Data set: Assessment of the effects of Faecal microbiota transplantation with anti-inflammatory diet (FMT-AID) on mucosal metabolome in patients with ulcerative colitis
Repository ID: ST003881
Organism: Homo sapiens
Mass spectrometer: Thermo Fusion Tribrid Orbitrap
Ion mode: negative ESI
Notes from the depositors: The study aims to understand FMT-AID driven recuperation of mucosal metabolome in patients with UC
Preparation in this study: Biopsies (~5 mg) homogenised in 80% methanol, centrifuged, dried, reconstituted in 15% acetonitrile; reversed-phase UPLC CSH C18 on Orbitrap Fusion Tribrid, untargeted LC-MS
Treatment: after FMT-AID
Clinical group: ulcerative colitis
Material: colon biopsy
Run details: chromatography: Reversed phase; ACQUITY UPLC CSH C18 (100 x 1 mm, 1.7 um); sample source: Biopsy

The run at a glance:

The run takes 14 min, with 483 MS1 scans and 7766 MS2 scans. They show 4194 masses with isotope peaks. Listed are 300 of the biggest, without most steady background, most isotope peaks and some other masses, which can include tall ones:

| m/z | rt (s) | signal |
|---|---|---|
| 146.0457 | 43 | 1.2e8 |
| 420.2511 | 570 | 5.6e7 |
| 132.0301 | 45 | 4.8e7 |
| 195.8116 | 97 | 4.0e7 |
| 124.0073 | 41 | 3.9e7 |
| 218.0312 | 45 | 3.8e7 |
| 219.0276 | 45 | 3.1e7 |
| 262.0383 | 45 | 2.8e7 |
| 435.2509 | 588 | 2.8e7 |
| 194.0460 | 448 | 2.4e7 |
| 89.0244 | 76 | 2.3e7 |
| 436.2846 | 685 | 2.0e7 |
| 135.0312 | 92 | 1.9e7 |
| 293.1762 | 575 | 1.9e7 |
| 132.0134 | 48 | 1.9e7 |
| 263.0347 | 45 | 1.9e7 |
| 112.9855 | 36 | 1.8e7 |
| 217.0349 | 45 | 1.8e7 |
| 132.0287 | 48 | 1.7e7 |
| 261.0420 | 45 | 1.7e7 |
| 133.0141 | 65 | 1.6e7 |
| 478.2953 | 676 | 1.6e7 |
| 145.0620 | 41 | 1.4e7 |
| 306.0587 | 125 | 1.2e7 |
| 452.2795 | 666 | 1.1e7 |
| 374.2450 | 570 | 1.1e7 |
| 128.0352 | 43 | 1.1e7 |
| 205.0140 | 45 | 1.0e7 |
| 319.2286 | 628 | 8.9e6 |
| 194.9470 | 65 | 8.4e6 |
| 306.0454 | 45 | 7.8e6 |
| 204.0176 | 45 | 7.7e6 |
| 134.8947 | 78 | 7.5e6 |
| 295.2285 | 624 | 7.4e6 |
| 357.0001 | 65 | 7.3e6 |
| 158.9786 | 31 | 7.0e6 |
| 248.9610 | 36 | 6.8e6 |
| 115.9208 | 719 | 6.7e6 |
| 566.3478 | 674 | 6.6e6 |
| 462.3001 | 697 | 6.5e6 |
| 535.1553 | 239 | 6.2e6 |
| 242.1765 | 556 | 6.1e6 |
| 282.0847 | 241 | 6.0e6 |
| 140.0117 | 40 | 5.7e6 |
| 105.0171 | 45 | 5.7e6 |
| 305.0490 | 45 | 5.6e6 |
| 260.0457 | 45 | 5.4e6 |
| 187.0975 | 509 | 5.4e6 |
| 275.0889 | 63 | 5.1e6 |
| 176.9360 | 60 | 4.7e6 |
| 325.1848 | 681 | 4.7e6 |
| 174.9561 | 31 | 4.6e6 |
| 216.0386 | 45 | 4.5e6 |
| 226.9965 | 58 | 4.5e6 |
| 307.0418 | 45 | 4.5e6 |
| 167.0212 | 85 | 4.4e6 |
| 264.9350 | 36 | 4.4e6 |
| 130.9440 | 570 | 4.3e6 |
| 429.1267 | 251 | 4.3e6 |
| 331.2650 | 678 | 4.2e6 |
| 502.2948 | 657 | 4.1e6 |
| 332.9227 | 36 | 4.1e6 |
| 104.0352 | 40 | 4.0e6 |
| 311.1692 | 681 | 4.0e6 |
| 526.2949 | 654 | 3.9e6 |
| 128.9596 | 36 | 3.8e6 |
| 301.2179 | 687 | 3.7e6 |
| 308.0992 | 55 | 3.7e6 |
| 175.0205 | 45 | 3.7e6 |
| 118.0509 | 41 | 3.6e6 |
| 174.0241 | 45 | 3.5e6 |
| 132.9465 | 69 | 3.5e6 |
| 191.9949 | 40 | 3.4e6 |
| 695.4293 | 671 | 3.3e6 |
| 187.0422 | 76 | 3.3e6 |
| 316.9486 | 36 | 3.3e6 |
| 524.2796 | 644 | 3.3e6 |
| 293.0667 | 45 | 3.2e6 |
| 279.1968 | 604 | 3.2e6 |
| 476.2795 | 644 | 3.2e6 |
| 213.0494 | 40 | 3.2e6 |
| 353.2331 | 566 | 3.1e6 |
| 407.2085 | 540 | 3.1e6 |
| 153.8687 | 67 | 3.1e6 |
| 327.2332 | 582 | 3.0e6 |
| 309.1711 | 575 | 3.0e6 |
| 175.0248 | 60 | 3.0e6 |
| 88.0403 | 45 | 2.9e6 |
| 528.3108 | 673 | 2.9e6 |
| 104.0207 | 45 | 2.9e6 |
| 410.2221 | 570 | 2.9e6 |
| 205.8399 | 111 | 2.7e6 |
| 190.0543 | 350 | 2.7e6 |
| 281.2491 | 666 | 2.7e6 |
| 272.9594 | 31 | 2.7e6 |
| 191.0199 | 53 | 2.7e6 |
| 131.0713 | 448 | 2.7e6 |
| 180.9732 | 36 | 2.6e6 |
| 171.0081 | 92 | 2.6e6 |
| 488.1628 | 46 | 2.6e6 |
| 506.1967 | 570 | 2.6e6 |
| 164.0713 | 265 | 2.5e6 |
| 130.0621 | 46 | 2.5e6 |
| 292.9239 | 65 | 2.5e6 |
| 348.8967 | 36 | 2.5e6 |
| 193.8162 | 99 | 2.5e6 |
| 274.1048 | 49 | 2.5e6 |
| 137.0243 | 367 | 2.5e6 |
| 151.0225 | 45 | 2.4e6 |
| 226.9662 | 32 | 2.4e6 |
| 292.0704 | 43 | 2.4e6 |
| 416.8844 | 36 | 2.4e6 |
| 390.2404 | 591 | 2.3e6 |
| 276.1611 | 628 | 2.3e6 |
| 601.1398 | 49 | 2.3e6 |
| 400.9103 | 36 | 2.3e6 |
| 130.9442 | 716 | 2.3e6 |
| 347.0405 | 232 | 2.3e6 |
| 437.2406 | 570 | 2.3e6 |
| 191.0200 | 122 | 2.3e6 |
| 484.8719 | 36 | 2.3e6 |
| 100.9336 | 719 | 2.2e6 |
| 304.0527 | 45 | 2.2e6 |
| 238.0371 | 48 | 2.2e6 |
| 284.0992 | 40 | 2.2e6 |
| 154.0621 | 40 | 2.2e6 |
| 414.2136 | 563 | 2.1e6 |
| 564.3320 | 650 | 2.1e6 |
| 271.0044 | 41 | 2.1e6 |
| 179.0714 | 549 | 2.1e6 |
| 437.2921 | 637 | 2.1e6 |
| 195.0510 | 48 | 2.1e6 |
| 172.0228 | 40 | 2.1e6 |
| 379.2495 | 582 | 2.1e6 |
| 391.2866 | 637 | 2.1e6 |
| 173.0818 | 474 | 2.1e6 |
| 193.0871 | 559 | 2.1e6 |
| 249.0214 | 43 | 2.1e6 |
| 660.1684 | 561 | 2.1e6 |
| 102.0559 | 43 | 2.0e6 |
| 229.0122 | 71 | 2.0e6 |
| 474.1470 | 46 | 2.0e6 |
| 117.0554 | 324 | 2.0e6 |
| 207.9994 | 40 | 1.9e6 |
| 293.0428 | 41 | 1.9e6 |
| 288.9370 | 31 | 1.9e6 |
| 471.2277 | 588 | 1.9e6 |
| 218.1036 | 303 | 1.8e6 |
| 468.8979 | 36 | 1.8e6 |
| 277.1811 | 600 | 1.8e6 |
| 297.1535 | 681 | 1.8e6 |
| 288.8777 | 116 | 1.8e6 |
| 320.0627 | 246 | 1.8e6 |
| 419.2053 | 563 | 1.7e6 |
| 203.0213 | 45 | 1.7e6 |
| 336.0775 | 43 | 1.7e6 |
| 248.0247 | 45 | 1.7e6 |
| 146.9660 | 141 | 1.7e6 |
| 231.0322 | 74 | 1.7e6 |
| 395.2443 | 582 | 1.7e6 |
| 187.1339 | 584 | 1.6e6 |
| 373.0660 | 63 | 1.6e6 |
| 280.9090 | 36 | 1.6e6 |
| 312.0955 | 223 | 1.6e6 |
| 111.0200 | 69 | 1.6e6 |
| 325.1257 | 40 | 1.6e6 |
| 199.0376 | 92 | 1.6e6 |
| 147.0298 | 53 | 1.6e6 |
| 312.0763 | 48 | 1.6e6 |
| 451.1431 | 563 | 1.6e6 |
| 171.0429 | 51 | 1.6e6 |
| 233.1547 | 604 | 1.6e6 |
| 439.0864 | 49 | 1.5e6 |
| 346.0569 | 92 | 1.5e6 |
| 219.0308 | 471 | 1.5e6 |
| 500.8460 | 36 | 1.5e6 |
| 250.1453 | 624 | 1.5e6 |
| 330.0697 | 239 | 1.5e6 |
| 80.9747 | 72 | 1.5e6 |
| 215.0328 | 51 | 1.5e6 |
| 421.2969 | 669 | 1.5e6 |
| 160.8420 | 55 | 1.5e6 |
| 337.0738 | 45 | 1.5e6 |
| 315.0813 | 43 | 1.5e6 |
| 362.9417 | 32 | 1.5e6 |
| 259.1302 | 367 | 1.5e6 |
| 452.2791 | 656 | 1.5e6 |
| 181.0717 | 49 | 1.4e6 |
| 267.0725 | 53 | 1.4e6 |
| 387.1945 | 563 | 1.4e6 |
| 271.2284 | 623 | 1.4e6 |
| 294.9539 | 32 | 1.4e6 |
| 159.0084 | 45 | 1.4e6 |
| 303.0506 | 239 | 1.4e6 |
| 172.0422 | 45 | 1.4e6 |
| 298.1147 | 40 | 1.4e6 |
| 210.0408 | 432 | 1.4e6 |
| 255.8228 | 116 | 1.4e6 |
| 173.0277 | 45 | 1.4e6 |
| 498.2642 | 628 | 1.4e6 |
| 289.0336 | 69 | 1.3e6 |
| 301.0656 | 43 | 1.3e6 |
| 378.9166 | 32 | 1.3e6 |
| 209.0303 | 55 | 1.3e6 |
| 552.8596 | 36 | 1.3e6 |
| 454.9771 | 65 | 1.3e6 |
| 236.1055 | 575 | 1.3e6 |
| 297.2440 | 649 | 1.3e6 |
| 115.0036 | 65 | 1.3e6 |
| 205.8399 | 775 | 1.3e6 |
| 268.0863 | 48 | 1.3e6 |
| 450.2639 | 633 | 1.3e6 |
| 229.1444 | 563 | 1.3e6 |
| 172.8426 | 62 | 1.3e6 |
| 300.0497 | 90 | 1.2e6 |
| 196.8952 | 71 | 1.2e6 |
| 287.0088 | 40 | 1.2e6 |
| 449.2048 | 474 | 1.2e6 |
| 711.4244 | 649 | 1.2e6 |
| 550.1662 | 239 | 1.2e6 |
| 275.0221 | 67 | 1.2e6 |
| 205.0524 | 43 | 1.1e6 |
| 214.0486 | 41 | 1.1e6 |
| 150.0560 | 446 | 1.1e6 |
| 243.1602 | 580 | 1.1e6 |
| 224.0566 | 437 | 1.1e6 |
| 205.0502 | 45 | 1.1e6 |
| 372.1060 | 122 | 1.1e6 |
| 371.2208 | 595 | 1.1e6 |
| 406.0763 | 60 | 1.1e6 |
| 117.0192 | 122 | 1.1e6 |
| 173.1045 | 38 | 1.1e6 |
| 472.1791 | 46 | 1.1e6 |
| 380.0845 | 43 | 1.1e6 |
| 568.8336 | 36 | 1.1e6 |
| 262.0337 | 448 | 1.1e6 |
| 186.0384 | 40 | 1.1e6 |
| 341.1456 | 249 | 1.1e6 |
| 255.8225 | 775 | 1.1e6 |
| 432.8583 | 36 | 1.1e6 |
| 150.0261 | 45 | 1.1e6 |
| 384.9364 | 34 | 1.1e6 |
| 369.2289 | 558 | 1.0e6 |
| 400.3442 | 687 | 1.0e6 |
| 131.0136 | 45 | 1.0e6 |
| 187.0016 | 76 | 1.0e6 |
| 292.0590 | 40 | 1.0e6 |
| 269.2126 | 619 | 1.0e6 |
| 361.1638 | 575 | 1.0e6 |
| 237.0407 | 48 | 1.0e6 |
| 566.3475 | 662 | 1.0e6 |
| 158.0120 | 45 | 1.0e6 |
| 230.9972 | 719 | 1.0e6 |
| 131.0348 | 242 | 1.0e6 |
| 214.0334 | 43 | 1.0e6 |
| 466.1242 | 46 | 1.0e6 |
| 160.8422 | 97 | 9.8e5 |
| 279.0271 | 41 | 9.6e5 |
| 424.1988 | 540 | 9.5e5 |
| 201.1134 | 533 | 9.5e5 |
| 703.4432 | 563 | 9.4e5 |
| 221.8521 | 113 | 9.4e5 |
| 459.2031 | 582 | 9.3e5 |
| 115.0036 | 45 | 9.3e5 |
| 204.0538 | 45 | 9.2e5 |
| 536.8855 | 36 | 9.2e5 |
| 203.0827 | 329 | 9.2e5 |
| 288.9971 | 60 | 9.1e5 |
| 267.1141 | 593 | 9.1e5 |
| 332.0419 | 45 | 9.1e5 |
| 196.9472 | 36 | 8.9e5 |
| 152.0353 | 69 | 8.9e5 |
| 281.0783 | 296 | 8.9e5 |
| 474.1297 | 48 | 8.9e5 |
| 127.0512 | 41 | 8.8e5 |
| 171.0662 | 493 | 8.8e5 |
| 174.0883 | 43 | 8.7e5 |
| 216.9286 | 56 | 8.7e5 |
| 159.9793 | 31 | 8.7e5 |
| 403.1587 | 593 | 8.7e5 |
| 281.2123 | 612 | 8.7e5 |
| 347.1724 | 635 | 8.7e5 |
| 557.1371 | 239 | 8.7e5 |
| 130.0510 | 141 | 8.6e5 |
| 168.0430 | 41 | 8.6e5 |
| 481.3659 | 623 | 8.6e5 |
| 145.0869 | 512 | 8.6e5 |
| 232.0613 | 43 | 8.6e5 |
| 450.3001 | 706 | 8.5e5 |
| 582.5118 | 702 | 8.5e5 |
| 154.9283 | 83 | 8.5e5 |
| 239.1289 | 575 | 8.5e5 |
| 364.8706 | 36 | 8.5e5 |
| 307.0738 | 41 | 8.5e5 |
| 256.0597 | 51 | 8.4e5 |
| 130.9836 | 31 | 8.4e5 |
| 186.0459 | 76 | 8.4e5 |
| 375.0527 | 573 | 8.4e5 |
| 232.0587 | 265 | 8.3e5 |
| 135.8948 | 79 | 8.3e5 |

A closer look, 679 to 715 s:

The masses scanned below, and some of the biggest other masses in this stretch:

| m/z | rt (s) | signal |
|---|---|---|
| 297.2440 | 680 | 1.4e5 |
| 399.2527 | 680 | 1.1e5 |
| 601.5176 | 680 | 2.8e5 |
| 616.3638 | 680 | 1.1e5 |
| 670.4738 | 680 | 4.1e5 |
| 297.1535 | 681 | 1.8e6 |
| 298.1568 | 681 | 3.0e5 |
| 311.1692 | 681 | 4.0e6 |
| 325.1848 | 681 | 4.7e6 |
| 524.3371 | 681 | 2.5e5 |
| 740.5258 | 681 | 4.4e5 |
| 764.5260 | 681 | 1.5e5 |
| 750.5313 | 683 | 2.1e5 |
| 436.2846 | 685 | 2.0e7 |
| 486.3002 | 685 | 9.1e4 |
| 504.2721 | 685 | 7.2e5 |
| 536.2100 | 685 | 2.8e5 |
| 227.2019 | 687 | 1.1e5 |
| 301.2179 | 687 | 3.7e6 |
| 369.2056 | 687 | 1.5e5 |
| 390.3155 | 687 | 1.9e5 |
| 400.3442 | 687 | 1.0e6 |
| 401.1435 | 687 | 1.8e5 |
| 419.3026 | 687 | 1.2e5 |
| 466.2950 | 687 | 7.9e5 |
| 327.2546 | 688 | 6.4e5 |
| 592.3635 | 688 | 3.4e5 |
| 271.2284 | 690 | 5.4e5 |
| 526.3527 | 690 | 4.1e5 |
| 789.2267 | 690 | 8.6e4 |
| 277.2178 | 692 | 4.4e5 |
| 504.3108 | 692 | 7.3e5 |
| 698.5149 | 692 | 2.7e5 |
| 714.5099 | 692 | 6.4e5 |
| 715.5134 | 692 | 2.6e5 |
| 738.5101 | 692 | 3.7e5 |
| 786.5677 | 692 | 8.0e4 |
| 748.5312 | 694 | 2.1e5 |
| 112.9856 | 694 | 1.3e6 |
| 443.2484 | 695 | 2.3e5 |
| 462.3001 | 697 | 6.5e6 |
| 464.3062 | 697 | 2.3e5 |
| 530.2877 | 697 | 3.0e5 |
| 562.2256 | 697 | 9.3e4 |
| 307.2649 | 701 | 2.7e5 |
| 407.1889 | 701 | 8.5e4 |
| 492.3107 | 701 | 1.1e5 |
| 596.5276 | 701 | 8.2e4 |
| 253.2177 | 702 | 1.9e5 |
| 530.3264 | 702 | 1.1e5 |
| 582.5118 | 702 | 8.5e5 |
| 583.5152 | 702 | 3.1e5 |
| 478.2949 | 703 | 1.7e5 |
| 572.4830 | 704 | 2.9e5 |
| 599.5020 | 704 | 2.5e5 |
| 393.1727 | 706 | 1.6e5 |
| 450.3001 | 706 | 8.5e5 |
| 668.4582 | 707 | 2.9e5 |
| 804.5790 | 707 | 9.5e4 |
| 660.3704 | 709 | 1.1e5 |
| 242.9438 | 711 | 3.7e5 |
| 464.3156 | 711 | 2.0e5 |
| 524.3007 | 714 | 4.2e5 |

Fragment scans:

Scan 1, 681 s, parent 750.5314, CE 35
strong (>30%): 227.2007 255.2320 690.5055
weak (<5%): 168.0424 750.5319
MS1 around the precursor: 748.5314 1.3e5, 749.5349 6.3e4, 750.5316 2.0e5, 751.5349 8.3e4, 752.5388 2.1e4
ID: Level 3: PC 14:0_16:0 | C38H76NO8P | [M+HCOO]-. Branching and the place of the chain on the backbone are not determined.
Peak assignments: 750.5319: precursor | 690.5055: C37H73NO8P- (loss of C2H4O2) | 255.2320: C16H31O2- | 227.2007: C14H27O2- | 168.0424: C4H11NO4P-

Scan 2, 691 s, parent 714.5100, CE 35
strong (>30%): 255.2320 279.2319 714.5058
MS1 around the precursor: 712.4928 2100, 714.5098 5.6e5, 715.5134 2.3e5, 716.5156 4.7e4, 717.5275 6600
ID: Lipid: PE 16:0_18:2 (C39H74NO8P, [M-H]-).
Peak assignments: 714.5058: precursor | 279.2319: C18H31O2- | 255.2320: C16H31O2-

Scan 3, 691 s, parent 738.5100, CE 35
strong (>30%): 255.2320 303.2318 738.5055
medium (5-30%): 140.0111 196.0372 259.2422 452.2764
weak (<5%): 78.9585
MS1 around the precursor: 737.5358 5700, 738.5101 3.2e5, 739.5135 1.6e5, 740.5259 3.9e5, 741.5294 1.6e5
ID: Fragments are those of a phosphatidylethanolamine. Mass fits PE 16:0_20:4, C41H74NO8P, as [M-H]-.
Peak assignments: 738.5055: precursor | 452.2764: C21H43NO7P- | 303.2318: C20H31O2- | 259.2422: C19H31- | 255.2320: C16H31O2- | 196.0372: C5H11NO5P- | 140.0111: C2H7NO4P- | 78.9585: O3P-

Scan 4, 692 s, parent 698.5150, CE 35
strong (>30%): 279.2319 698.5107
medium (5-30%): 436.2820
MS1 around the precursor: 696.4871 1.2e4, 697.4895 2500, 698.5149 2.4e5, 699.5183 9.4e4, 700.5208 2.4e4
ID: C39H73NO7P-; most likely C39H74NO7P as [M-H]-. No structure assigned. Confidence 1.00.
Peak assignments: 698.5107: precursor | 436.2820: C21H43NO6P- | 279.2319: C18H31O2-

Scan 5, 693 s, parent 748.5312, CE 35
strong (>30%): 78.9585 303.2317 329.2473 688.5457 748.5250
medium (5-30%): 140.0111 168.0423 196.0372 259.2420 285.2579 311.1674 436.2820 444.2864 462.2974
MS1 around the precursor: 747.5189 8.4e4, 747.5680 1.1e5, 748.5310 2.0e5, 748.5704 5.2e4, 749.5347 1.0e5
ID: Lipid PE O-38:6 (C43H76NO7P, [M-H]-); chains and positions are not fixed. Confidence 0.97.
Peak assignments: 748.5250: precursor | 462.2974: C23H45NO6P- | 444.2864: C23H43NO5P- | 436.2820: C21H43NO6P- | 329.2473: C22H33O2- | 303.2317: C20H31O2- | 285.2579: C21H33- | 259.2420: C19H31- | 196.0372: C5H11NO5P- | 168.0423: C4H11NO4P- | 140.0111: C2H7NO4P- | 78.9585: O3P-

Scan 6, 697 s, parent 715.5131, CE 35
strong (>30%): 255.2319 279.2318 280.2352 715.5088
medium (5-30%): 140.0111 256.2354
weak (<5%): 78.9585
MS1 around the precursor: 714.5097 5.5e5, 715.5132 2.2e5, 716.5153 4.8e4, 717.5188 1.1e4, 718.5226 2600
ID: Lipid PE 34:2 (C39H74NO8P, [M-H]-); chains and positions are not fixed. What was isolated is the M+1 isotope of that ion. Confidence 0.93.

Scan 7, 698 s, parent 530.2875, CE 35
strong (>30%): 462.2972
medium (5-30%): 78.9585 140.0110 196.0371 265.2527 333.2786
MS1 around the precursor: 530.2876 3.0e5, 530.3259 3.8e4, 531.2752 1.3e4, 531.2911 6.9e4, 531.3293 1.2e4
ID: Probably LPE O-18:2, C23H46NO6P, as [M-H+HCOONa]-. Another ion of the same compound would help confirm this. Confidence 0.86.
Peak assignments: 462.2972: C23H45NO6P- (loss of CHNaO2) | 333.2786: C22H37O2- | 265.2527: C18H33O- | 78.9585: O3P-

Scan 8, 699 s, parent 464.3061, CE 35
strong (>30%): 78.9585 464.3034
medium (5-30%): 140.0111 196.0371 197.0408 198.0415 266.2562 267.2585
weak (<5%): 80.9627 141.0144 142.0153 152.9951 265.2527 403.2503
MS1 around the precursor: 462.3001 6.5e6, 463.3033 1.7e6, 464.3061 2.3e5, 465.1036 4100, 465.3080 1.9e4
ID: Tentatively the lipid LPE O-18:2 (C23H46NO6P, [M-H]-). What was isolated is the M+2 isotope of that ion. Confidence 0.55.

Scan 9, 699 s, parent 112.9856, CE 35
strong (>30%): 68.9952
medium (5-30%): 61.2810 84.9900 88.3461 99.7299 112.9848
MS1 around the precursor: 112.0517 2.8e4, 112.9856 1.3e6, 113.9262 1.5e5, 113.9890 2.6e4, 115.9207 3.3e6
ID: Likely Trifluoroacetic acid, O=C(O)C(F)(F)F (C2HF3O2, [M-H]-). Confidence 0.81.
Candidates for C2HF3O2 [M-H]-, with the chance of each: 0.81 Trifluoroacetic acid, O=C(O)C(F)(F)F | 0.19 something else
Peak assignments: 112.9848: precursor | 84.9900: CF3O- (loss of CO) | 68.9952: CF3- (loss of CO2)

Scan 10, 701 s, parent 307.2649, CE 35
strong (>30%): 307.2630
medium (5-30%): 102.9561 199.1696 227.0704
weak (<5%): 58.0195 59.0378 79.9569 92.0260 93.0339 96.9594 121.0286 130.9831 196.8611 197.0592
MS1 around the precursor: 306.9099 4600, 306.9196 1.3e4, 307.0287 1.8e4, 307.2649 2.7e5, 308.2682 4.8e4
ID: Tentative composition C20H35O2-.

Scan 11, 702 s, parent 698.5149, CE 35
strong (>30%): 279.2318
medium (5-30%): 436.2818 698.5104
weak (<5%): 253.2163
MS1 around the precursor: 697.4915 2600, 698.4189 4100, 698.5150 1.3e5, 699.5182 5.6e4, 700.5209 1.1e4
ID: C39H73NO7P-; most likely C39H74NO7P as [M-H]-. No structure assigned. Confidence 1.00. Class: Glycerophospholipids.
Peak assignments: 698.5104: precursor | 436.2818: C21H43NO6P- | 279.2318: C18H31O2- | 253.2163: C16H29O2-

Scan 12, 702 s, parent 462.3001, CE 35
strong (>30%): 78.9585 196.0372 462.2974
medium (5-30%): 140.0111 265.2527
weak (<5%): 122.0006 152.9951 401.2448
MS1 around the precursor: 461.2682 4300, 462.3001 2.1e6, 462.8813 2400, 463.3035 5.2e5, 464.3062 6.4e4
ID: Elutes with scan 7, and the two masses fit one molecule, C23H46NO6P, as [M-H+HCOONa]- there and [M-H]- here. That would make the ion C23H45NO6P-.
Peak assignments: 462.2974: precursor | 401.2448: C21H38O5P- (loss of C2H7NO) | 265.2527: C18H33O- | 196.0372: C5H11NO5P- | 152.9951: C3H6O5P- | 140.0111: C2H7NO4P- | 122.0006: C2H5NO3P- | 78.9585: O3P-

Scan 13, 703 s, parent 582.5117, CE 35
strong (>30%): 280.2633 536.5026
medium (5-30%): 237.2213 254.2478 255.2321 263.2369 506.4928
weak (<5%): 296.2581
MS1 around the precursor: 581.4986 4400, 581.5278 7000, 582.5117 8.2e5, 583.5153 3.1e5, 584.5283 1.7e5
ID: Probably Cer 34:1;O2, C34H67NO3, as [M+HCOO]-. Confidence 0.88.
Peak assignments: 536.5026: C34H66NO3- (loss of CH2O2) | 506.4928: C33H64NO2- (loss of C2H4O3) | 296.2581: C18H34NO2- | 280.2633: C18H34NO- | 263.2369: C18H31O- | 255.2321: C16H31O2- | 254.2478: C16H32NO- | 237.2213: C16H29O-

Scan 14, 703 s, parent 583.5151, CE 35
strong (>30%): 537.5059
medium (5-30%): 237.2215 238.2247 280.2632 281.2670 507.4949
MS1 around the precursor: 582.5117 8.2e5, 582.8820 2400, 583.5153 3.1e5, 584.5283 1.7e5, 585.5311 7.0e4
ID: The ion is C35H68NO5-. What was isolated is the M+1 isotope of that ion.

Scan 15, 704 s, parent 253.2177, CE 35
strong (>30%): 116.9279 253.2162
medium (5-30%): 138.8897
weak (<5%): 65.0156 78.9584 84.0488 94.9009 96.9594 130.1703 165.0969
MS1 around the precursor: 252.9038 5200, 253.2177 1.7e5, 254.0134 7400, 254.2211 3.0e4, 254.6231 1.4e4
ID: Tentative composition C16H29O2-. Possibly formed in the source.

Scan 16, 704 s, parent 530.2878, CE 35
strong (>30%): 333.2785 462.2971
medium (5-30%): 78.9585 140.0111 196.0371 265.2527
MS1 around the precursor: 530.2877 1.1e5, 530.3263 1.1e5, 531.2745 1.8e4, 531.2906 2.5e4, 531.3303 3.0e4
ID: The ion is C24H46NNaO8P-. Confidence 0.98. Class: Glycerophospholipids. Another ion of the same compound would help confirm this.
Peak assignments: 462.2971: C23H45NO6P- (loss of CHNaO2) | 333.2785: C22H37O2- | 265.2527: C18H33O- | 78.9585: O3P-

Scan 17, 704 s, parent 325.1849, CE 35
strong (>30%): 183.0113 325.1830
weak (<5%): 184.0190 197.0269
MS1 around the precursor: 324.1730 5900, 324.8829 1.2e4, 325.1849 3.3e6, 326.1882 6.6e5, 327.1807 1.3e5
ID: The ion is C18H29O3S-. Confidence 1.00.
Peak assignments: 325.1830: precursor | 197.0269: C9H9O3S- | 183.0113: C8H7O3S-

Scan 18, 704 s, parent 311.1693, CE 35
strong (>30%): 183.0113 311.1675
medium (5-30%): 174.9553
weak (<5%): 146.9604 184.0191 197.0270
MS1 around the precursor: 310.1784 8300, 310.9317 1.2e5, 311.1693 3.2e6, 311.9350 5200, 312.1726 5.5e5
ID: The ion is C17H27O3S-. Confidence 1.00. Class: Benzene and substituted derivatives.
Peak assignments: 311.1675: precursor | 197.0270: C9H9O3S- | 183.0113: C8H7O3S-

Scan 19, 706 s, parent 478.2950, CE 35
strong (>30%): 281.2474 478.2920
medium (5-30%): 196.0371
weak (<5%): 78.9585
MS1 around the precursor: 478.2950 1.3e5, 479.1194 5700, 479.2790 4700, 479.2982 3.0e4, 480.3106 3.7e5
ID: [M-H]- of LPE 18:1, C23H46NO7P (rule-based lipid annotation).
Peak assignments: 478.2920: precursor | 281.2474: C18H33O2- | 196.0371: C5H11NO5P- | 78.9585: O3P-

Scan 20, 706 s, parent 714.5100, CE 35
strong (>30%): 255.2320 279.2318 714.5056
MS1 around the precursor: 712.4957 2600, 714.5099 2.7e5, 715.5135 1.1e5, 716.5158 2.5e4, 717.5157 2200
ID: Level 3: PE 16:0_18:2 | C39H74NO8P | [M-H]-. Double-bond positions are not determined.
Peak assignments: 714.5056: precursor | 279.2318: C18H31O2- | 255.2320: C16H31O2-

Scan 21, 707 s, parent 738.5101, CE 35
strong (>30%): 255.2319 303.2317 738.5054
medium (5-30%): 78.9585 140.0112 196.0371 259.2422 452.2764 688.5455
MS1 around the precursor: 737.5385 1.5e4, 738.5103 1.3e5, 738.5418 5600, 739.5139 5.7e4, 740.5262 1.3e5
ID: Lipid: PE 16:0_20:4 (C41H74NO8P, [M-H]-).
Peak assignments: 738.5054: precursor | 452.2764: C21H43NO7P- | 303.2317: C20H31O2- | 259.2422: C19H31- | 255.2319: C16H31O2- | 196.0371: C5H11NO5P- | 140.0112: C2H7NO4P- | 78.9585: O3P-

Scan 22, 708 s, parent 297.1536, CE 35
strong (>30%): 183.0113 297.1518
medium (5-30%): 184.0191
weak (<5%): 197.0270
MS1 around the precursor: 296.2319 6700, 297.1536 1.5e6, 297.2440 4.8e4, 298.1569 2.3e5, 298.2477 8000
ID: C16H25O3S-; most likely C16H26O3S as [M-H]-. No structure assigned. Confidence 1.00.
Candidates for C16H26O3S [M-H]-, with the chance of each: 0.19 4-decan-3-ylbenzenesulfonic acid, CCCCCCCC(CC)c1ccc(S(=O)(=O)O)cc1 | 0.07 4-decan-2-ylbenzenesulfonic acid, CCCCCCCCC(C)c1ccc(S(=O)(=O)O)cc1 | 0.05 4-decylbenzenesulfonic acid, CCCCCCCCCCc1ccc(S(=O)(=O)O)cc1 | 0.04 4-decan-5-ylbenzenesulfonic acid, CCCCCC(CCCC)c1ccc(S(=O)(=O)O)cc1 | 0.04 C10-LAS, CCCCCCC(CCC)c1ccc(S(=O)(=O)O)cc1 | 0.61 something else
Peak assignments: 297.1518: precursor | 197.0270: C9H9O3S- | 184.0191: C8H8O3S-• | 183.0113: C8H7O3S-

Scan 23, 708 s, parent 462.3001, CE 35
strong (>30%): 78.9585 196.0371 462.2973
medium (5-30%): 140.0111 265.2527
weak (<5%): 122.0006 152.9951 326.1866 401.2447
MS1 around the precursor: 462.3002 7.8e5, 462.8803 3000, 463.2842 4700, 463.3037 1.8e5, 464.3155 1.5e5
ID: Appears at about the same time as scan 7, and together they fit one molecule, C23H46NO6P, as [M-H+HCOONa]- there and [M-H]- here. The ion is then C23H45NO6P-.
Peak assignments: 462.2973: precursor | 401.2447: C21H38O5P- (loss of C2H7NO) | 265.2527: C18H33O- | 196.0371: C5H11NO5P- | 152.9951: C3H6O5P- | 140.0111: C2H7NO4P- | 122.0006: C2H5NO3P- | 78.9585: O3P-

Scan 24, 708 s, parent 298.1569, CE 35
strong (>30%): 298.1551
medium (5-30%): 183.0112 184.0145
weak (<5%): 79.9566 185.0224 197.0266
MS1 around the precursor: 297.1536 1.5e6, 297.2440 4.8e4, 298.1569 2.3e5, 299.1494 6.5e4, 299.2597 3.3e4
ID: The ion is C16H25O3S-. What was isolated is the M+1 isotope of that ion.

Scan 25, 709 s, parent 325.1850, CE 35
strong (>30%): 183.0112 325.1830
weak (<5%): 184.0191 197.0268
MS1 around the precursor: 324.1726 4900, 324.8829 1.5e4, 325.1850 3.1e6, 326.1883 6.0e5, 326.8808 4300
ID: The ion is C18H29O3S-. Confidence 1.00. Class: Benzene and substituted derivatives.
Peak assignments: 325.1830: precursor | 197.0268: C9H9O3S- | 184.0191: C8H8O3S-• | 183.0112: C8H7O3S-

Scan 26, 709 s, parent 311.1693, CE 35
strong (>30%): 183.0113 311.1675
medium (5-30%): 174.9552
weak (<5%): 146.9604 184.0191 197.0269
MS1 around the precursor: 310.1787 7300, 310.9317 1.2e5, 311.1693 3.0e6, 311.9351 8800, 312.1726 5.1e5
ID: The ion is C17H27O3S-. Confidence 1.00.
Peak assignments: 311.1675: precursor | 197.0269: C9H9O3S- | 184.0191: C8H8O3S-• | 183.0113: C8H7O3S-

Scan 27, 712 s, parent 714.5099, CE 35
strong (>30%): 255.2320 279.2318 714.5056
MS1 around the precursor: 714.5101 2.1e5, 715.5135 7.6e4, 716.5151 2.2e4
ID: phosphatidylethanolamine; PE 16:0_18:2; C39H74NO8P; [M-H]-.
Peak assignments: 714.5056: precursor | 279.2318: C18H31O2- | 255.2320: C16H31O2-

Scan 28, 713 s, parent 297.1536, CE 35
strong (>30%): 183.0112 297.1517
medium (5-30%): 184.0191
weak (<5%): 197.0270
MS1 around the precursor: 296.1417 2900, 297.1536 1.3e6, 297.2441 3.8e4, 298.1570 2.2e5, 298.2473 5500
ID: C16H25O3S-; most likely C16H26O3S as [M-H]-. No structure assigned. Confidence 1.00. Class: Benzene and substituted derivatives.
Candidates for C16H26O3S [M-H]-, with the chance of each: 0.19 4-decan-3-ylbenzenesulfonic acid, CCCCCCCC(CC)c1ccc(S(=O)(=O)O)cc1 | 0.07 4-decan-2-ylbenzenesulfonic acid, CCCCCCCCC(C)c1ccc(S(=O)(=O)O)cc1 | 0.05 4-decylbenzenesulfonic acid, CCCCCCCCCCc1ccc(S(=O)(=O)O)cc1 | 0.04 4-decan-5-ylbenzenesulfonic acid, CCCCCC(CCCC)c1ccc(S(=O)(=O)O)cc1 | 0.04 C10-LAS, CCCCCCC(CCC)c1ccc(S(=O)(=O)O)cc1 | 0.61 something else
Peak assignments: 297.1517: precursor | 197.0270: C9H9O3S- | 184.0191: C8H8O3S-• | 183.0112: C8H7O3S-

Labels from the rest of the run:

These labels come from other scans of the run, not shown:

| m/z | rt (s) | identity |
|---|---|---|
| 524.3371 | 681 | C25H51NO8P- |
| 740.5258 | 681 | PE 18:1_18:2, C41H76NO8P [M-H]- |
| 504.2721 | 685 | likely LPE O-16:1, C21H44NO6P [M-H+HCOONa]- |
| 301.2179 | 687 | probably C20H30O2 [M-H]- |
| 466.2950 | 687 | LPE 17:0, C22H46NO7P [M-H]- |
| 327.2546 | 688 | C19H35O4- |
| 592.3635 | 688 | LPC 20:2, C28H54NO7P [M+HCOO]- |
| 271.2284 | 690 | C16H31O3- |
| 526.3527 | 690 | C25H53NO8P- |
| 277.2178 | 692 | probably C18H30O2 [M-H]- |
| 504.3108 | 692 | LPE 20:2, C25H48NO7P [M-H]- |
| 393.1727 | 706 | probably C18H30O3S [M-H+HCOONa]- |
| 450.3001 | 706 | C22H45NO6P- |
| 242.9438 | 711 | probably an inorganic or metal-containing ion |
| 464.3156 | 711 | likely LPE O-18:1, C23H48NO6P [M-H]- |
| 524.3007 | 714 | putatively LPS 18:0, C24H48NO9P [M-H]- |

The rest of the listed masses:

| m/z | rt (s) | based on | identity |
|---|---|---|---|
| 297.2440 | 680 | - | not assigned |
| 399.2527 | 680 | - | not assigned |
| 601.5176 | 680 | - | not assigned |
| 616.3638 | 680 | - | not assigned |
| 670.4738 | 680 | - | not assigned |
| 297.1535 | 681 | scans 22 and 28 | probably C16H26O3S [M-H]- |
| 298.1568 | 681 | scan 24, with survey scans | probably an isotope peak of 297.1535 |
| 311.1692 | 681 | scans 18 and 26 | C17H27O3S- |
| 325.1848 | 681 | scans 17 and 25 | C18H29O3S- |
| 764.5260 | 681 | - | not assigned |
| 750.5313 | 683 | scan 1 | PC 14:0_16:0, C38H76NO8P [M+HCOO]- |
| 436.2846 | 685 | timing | probably [M-H]- of the molecule that gives 504.2721 (likely LPE O-16:1) |
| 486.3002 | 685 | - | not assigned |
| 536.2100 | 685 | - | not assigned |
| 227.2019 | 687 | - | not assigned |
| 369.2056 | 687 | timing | probably [M-H+HCOONa]- of the molecule that gives 301.2179 (C20H30O2) |
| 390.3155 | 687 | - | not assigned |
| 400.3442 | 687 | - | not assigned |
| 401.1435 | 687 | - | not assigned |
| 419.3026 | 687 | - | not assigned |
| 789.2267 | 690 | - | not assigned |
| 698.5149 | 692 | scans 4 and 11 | probably C39H74NO7P [M-H]- |
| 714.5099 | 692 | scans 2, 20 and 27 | PE 16:0_18:2, C39H74NO8P [M-H]- |
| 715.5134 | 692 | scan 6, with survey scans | probably an isotope peak of 714.5099 |
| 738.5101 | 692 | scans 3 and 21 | PE 16:0_20:4, C41H74NO8P [M-H]- |
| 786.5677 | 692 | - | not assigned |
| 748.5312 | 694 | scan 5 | PE O-38:6, C43H76NO7P [M-H]- |
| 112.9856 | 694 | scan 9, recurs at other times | likely Trifluoroacetic acid, C2HF3O2 [M-H]-, usually a lab contaminant (perhaps background, or a peak's tail) |
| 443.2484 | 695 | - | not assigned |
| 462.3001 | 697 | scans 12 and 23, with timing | probably [M-H]- of the molecule that gives 530.2877 (likely LPE O-18:2) |
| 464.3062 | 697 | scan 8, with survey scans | probably an isotope peak of 462.3001 |
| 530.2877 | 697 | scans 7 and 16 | likely LPE O-18:2, C23H46NO6P [M-H+HCOONa]- |
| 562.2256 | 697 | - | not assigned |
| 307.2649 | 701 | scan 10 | tentatively C20H35O2- |
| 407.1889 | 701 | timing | probably [M-H+CH3COONa]- of the molecule that gives 393.1727 (C18H30O3S) |
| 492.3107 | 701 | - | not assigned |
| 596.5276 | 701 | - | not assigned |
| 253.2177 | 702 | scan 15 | tentatively C16H29O2- |
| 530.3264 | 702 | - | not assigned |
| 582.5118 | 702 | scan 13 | likely Cer 34:1;O2, C34H67NO3 [M+HCOO]- |
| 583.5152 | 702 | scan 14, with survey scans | probably an isotope peak of 582.5118 |
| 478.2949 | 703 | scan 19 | LPE 18:1, C23H46NO7P [M-H]- |
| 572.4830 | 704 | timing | probably [M+Cl]- of the molecule that gives 582.5118 (likely Cer 34:1;O2) |
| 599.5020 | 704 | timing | probably [M+NO3]- of the molecule that gives 582.5118 (likely Cer 34:1;O2) |
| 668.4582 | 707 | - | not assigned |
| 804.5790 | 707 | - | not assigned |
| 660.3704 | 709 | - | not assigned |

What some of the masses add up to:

- At 685 s, 2 masses probably come from one molecule, likely LPE O-16:1 (C21H44NO6P): 504.2721 [M-H+HCOONa]- and 436.2846 [M-H]-.
- At 687 s, 2 masses probably come from one molecule, C20H30O2: 301.2179 [M-H]- and 369.2056 [M-H+HCOONa]-.
- At 697 s, 2 masses probably come from one molecule, likely LPE O-18:2 (C23H46NO6P): 530.2877 [M-H+HCOONa]- and 462.3001 [M-H]-.
- At 702 s, 3 masses probably come from one molecule, likely Cer 34:1;O2 (C34H67NO3): 582.5118 [M+HCOO]-, 572.4830 [M+Cl]- and 599.5020 [M+NO3]-.
- At 706 s, 2 masses probably come from one molecule, C18H30O3S: 393.1727 [M-H+HCOONa]- and 407.1889 [M-H+CH3COONa]-.